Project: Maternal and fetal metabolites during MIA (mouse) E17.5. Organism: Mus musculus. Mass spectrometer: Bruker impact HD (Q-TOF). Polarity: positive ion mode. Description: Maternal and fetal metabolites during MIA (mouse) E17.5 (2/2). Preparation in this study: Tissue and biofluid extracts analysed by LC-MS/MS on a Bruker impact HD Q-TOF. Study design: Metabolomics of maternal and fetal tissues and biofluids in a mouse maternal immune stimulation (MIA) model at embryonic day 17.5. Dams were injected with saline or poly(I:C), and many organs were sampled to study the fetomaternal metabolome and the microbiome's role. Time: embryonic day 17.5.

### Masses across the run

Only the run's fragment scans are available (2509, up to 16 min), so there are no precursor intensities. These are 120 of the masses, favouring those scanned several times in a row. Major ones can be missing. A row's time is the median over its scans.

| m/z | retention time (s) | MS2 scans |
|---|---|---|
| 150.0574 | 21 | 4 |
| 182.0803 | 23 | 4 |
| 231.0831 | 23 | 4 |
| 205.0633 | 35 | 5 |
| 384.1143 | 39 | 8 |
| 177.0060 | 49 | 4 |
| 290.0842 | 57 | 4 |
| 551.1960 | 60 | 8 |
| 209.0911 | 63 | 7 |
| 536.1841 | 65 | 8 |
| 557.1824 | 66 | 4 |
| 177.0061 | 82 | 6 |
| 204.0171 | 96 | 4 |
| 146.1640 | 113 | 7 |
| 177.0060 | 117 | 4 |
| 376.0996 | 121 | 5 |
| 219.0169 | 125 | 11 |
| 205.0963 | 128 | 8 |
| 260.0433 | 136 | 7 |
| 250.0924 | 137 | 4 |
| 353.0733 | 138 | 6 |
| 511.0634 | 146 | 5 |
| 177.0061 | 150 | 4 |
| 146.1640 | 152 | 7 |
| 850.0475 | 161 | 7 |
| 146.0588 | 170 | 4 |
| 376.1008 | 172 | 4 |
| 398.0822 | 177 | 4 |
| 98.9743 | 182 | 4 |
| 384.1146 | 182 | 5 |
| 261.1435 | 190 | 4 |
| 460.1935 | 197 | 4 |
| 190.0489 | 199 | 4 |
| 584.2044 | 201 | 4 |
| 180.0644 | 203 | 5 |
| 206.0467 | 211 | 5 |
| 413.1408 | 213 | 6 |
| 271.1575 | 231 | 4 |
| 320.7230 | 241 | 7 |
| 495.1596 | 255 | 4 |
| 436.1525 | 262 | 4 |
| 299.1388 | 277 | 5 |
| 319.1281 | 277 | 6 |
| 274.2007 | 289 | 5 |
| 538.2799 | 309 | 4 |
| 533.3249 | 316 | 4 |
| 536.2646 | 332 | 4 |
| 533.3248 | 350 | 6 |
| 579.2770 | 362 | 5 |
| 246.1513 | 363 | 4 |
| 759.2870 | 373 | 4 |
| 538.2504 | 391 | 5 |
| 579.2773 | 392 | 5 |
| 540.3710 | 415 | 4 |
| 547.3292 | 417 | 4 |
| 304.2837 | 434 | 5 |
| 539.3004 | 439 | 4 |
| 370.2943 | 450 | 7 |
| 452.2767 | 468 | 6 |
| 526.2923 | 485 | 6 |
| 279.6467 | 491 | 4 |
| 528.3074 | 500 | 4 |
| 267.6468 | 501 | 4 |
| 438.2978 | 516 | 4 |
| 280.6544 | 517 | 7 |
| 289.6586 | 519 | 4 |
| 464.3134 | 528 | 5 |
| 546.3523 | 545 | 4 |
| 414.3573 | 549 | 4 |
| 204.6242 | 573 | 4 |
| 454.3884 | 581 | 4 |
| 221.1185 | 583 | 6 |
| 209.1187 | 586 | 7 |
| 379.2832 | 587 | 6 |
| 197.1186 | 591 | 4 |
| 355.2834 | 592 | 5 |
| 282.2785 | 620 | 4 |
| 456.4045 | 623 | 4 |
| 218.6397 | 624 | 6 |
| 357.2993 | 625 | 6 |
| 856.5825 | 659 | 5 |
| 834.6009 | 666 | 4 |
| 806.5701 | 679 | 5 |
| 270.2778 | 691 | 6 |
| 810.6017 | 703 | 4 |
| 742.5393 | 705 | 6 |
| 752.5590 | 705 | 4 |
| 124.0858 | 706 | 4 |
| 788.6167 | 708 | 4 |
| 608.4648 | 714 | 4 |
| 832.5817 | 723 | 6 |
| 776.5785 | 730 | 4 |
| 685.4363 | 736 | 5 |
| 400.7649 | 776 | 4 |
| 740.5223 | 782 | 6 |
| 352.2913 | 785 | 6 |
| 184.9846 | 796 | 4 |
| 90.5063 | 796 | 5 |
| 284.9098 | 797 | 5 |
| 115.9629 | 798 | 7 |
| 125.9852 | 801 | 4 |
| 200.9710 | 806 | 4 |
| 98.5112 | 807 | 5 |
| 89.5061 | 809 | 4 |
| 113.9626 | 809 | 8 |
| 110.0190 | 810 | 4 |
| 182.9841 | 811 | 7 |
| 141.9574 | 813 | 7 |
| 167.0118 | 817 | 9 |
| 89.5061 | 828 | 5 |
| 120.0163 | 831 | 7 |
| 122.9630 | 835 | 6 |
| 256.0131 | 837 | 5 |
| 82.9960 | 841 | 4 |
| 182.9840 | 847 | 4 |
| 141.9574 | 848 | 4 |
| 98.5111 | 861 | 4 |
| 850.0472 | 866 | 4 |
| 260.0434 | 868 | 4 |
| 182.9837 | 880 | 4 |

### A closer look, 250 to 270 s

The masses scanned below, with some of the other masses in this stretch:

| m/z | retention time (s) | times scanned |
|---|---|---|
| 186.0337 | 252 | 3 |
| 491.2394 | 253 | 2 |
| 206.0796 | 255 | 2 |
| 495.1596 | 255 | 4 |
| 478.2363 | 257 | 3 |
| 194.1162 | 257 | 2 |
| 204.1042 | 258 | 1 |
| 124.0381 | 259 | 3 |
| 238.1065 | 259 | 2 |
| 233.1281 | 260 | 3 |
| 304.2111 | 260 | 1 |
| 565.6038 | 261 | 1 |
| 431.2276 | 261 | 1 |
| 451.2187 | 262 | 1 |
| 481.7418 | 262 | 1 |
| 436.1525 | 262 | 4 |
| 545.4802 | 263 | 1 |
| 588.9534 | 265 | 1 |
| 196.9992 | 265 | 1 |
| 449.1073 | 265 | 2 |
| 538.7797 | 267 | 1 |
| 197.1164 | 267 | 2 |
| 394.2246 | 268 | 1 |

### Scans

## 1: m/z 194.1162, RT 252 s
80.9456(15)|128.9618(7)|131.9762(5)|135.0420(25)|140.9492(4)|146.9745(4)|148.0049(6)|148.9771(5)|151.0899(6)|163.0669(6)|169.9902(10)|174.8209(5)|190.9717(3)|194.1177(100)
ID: Ion formula probably C11H16NO2+. This scan alone may not settle the call.

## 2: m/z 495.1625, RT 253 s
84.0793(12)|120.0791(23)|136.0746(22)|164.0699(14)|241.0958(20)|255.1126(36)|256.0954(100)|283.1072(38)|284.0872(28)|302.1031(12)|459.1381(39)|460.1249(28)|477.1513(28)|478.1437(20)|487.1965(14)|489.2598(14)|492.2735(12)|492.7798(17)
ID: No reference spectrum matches. Formula: undetermined. Mass differences fit H2O to 477.1513, H2O + NH3 to 460.1249, 2 H2O to 459.1381.

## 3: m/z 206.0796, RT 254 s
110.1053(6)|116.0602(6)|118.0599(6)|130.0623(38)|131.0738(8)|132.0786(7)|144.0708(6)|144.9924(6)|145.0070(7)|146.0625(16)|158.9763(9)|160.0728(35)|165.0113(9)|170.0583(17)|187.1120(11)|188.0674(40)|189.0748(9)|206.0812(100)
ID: Ion formula probably C11H12NO3+. This scan alone may not settle the call.

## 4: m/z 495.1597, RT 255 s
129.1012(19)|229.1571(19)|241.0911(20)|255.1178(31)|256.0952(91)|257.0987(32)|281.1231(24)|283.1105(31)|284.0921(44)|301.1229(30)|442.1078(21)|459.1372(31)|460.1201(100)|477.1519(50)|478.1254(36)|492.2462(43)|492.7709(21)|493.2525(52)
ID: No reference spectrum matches. Formula: undetermined. Mass differences fit H2O + NH3 to 460.1201, 2 H2O to 459.1372.

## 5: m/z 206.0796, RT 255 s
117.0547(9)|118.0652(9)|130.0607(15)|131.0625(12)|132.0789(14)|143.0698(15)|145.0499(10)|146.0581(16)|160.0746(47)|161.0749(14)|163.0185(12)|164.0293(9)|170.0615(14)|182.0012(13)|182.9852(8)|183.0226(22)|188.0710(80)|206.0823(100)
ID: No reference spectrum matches. Formula: undetermined. Mass differences fit CH2O2 to 160.0746, C2H4O2 to 146.0581, C2H2O3 to 132.0789. Small ions: 143.0698 C7H11O3+, 118.0652 C8H8N+, 117.0547 C5H9O3+.

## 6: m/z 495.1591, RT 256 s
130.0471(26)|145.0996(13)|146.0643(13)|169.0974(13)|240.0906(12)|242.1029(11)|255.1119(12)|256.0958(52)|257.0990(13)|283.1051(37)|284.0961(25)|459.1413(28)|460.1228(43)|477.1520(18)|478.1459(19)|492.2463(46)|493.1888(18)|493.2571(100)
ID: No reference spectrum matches. Formula: undetermined. Small ions: 145.0996 C11H13+.

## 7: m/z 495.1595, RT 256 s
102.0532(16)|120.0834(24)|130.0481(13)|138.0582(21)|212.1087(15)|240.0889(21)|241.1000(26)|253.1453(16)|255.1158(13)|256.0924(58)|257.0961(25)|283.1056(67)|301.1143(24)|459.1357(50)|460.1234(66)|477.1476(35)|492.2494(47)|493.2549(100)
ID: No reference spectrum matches. Formula: undetermined. Mass differences fit H2O to 477.1476, 2 H2O to 459.1357.

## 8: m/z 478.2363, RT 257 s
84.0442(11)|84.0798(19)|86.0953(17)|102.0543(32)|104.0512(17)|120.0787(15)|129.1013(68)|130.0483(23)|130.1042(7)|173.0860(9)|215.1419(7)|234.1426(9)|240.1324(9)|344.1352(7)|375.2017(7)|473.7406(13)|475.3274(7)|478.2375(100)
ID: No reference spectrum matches. Formula: undetermined. Small ions: 102.0543 C4H8NO2+, 86.0953 C5H12N+, 84.0798 C5H10N+, 84.0442 C4H6NO+.

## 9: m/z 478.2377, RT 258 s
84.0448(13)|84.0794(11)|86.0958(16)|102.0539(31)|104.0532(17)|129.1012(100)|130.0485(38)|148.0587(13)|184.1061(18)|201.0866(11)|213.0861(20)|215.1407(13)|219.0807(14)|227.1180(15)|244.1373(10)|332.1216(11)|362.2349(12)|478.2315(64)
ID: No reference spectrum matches. Formula: undetermined. Small ions: 130.0485 C5H8NO3+, 102.0539 C4H8NO2+, 86.0958 C5H12N+, 84.0448 C4H6NO+.

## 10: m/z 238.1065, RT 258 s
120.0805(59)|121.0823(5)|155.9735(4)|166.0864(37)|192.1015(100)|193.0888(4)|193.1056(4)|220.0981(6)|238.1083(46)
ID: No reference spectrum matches. Formula: undetermined. Mass differences fit CH2O2 to 192.1015. Small ions: 120.0805 C8H10N+.

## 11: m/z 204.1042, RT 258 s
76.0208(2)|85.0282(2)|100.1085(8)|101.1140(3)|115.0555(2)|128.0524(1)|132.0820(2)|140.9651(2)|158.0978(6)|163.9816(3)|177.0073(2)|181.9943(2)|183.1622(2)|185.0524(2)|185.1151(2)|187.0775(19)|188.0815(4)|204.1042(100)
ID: Ion formula probably C9H18NO2S+. This spectrum alone may not be enough to confirm it.

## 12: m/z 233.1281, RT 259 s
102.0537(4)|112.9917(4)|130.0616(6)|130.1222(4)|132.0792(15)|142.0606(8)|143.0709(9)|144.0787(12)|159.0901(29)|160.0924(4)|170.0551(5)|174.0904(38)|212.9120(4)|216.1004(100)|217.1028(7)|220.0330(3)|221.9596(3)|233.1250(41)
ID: [M+H]+ of C13H16N2O2; a weak lead is Tryptophan ethyl ester, CCOC(=O)C(N)Cc1c[nH]c2ccccc12 or something close to it. This scan alone may not settle the call.
Possible structures for C13H16N2O2 [M+H]+ (probability): Tryptophan ethyl ester, CCOC(=O)C(N)Cc1c[nH]c2ccccc12: 0.28; ethyl 2-amino-3-(1H-indol-4-yl)propanoate, CCOC(=O)C(N)Cc1cccc2[nH]ccc12: 0.03; not listed: 0.69
Fragment ions: m/z 132.0792 C9H10N+ (C4H7NO2 lost); m/z 159.0901 C10H11N2+ (C3H6O2 lost); m/z 174.0904 C11H12NO+ (C2H5NO lost); m/z 216.1004 C13H14NO2+ (NH3 lost); m/z 233.1250 C13H17N2O2+ precursor

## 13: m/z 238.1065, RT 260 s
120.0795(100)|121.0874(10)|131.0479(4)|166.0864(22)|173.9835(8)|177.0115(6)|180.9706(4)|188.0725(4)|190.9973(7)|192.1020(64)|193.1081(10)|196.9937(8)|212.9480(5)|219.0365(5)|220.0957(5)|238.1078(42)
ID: Ion formula probably C12H16NO4+. This spectrum alone may not be enough to confirm it.
Possible structures for C12H15NO4 [M+H]+ (probability): N-lactoyl-phenylalanine, CC(O)C(=O)NC(Cc1ccccc1)C(=O)O: 0.11; not listed: 0.89
Fragment ions: m/z 120.0795 C8H10N+ (C4H6O4 lost); m/z 121.0874 C8H11N+•; m/z 131.0479 C9H7O+ (C3H9NO3 lost); m/z 166.0864 C9H12NO2+ (C3H4O2 lost); m/z 220.0957 C12H14NO3+ (H2O lost); m/z 238.1078 C12H16NO4+ precursor

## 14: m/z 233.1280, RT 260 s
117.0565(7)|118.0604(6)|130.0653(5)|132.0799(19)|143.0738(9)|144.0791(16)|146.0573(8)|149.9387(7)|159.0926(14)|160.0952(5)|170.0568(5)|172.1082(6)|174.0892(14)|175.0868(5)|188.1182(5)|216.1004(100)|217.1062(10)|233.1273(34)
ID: [M+H]+ of C13H16N2O2; a weak lead is Tryptophan ethyl ester, CCOC(=O)C(N)Cc1c[nH]c2ccccc12 or something close to it. This scan alone may not settle the call.
Possible structures for C13H16N2O2 [M+H]+ (probability): Tryptophan ethyl ester, CCOC(=O)C(N)Cc1c[nH]c2ccccc12: 0.28; ethyl 2-amino-3-(1H-indol-4-yl)propanoate, CCOC(=O)C(N)Cc1cccc2[nH]ccc12: 0.03; not listed: 0.69
Fragment ions: m/z 130.0653 C9H8N+ (C4H9NO2 lost); m/z 132.0799 C9H10N+ (C4H7NO2 lost); m/z 144.0791 C10H10N+ (C3H7NO2 lost); m/z 216.1004 C13H14NO2+ (NH3 lost); m/z 233.1273 C13H17N2O2+ precursor

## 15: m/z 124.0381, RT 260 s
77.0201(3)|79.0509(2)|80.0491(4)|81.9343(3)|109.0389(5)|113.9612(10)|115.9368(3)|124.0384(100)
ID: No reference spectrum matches. Formula: undetermined. Mass differences fit CO2 to 80.0491. Small ions: 80.0491 C5H6N+.

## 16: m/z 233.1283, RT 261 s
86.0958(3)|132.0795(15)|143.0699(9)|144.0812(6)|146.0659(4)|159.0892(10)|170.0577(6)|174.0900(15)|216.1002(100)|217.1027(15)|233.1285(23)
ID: [M+H]+ of C13H16N2O2; a weak lead is Tryptophan ethyl ester, CCOC(=O)C(N)Cc1c[nH]c2ccccc12 or something close to it. This scan alone may not settle the call.
Possible structures for C13H16N2O2 [M+H]+ (probability): Tryptophan ethyl ester, CCOC(=O)C(N)Cc1c[nH]c2ccccc12: 0.28; ethyl 2-amino-3-(1H-indol-4-yl)propanoate, CCOC(=O)C(N)Cc1cccc2[nH]ccc12: 0.03; not listed: 0.69
Fragment ions: m/z 132.0795 C9H10N+ (C4H7NO2 lost); m/z 174.0900 C11H12NO+ (C2H5NO lost); m/z 216.1002 C13H14NO2+ (NH3 lost); m/z 233.1285 C13H17N2O2+ precursor

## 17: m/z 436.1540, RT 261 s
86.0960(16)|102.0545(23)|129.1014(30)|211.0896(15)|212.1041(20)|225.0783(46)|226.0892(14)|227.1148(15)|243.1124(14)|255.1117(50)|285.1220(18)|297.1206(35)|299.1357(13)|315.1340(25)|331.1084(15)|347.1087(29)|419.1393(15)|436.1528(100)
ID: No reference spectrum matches. Candidate ion formulas, none certain: C20H26N3O6S+, score 0.20. Small ions: 102.0545 C4H8NO2+, 86.0960 C5H12N+.

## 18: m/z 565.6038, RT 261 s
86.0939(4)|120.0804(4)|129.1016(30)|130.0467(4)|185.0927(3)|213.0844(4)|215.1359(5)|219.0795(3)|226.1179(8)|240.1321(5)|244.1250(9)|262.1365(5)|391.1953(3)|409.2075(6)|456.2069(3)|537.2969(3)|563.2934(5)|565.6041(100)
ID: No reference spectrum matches. Formula: undetermined. Small ions: 129.1016 C6H13N2O+, 120.0804 C8H10N+.

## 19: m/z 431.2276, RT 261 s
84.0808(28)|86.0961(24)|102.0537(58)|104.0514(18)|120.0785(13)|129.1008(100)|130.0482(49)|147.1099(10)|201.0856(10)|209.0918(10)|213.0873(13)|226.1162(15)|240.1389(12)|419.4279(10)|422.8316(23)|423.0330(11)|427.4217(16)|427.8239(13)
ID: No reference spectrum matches. Formula: undetermined. Small ions: 102.0537 C4H8NO2+, 86.0961 C5H12N+, 84.0808 C5H10N+.

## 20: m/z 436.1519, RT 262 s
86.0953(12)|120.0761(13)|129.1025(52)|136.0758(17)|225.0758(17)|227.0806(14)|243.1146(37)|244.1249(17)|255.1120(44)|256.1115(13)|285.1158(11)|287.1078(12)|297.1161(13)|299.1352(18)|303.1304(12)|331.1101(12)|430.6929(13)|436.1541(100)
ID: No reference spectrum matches. Formula: undetermined. Small ions: 136.0758 C8H10NO+, 86.0953 C5H12N+.

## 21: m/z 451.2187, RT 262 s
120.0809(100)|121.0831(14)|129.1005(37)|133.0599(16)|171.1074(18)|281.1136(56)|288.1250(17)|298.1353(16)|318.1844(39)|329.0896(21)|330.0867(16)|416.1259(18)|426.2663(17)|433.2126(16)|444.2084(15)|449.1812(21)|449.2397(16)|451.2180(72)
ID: Ion formula probably C21H31N4O7+. This scan alone may not settle the call.

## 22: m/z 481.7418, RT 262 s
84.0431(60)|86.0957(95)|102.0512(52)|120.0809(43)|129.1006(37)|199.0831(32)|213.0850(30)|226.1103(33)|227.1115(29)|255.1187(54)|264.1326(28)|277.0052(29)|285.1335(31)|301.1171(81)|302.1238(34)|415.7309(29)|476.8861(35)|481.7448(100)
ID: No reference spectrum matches. Formula: undetermined. Small ions: 120.0809 C8H10N+, 86.0957 C5H12N+.

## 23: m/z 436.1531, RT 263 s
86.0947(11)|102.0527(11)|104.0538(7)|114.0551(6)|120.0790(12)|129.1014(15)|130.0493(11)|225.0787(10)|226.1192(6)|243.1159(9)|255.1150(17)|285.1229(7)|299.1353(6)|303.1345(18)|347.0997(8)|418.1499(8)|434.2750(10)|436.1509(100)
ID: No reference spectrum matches. Formula: undetermined. Small ions: 130.0493 C5H8NO3+, 114.0551 C5H8NO2+.

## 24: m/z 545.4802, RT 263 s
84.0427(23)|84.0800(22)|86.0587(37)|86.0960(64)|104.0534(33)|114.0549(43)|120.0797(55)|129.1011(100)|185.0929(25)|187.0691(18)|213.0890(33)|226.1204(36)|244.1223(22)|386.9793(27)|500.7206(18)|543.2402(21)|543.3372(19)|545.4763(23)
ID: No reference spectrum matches. Formula: undetermined. Small ions: 120.0797 C8H10N+, 114.0549 C5H8NO2+, 86.0960 C5H12N+, 84.0800 C5H10N+.

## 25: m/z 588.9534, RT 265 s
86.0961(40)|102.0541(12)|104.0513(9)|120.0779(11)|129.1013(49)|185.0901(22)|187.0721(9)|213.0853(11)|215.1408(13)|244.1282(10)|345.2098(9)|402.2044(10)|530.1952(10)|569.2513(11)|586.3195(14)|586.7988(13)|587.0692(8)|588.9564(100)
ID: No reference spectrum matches. Formula: undetermined. Small ions: 102.0541 C4H8NO2+, 86.0961 C5H12N+.

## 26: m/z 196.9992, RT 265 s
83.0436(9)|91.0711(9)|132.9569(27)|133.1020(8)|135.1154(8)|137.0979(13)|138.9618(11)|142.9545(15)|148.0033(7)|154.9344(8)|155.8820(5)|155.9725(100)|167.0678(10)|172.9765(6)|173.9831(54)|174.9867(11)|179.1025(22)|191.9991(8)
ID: Likely inorganic or metal-containing ion.

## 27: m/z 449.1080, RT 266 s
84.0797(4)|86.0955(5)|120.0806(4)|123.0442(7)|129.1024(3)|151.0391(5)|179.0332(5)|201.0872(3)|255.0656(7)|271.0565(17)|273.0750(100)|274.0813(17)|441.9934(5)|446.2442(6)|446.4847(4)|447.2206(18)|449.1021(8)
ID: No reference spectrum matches. Formula: undetermined. Mass differences fit C6H8O6 to 273.0750. Small ions: 123.0442 C7H7O2+.

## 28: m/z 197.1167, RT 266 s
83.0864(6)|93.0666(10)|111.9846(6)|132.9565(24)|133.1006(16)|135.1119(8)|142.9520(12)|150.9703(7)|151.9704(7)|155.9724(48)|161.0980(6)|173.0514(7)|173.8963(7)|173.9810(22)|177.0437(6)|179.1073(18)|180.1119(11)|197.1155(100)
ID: Ion formula probably C11H17O3+.

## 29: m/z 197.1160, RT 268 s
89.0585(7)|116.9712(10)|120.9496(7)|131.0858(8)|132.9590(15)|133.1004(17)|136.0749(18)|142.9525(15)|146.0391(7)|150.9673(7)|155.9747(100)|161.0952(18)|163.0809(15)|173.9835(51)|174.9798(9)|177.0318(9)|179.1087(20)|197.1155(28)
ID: Ion formula C11H17O3+; adduct and structure open. Much of the strong signal is not assigned to this ion.

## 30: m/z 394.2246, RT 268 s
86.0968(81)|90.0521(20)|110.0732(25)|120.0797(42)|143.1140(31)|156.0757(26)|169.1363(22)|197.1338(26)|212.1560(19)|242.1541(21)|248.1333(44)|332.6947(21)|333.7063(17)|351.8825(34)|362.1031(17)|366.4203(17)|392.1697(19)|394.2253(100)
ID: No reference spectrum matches. Formula: undetermined. Small ions: 156.0757 C6H10N3O2+, 120.0797 C8H10N+, 86.0968 C5H12N+.

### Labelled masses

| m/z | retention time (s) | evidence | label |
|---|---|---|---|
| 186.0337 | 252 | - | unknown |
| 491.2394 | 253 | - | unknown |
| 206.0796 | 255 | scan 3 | tentatively C11H12NO3+ |
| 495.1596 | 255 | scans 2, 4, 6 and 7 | unknown |
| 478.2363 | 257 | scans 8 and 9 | unknown |
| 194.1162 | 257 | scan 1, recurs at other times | tentatively C11H16NO2+ (perhaps background, or a peak's tail) |
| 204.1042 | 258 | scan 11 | tentatively C9H18NO2S+ |
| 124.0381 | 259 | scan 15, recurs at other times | unknown (perhaps background, or a peak's tail) |
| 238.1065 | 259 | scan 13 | tentatively C12H16NO4+ |
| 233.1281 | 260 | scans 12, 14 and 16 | tentatively Tryptophan ethyl ester or an isomer, C13H16N2O2 [M+H]+ |
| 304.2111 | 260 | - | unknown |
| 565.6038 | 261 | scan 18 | unknown |
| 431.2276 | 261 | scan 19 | unknown |
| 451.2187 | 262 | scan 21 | tentatively C21H31N4O7+ |
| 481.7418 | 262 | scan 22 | unknown |
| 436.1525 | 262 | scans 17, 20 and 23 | unknown |
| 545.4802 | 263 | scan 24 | unknown |
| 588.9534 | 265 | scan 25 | unknown |
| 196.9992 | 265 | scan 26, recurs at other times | probably an inorganic or metal-containing ion (perhaps background, or a peak's tail) |
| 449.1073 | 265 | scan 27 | unknown |
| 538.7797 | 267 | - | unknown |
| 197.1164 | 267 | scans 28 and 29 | tentatively C11H17O3+ |
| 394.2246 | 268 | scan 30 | unknown |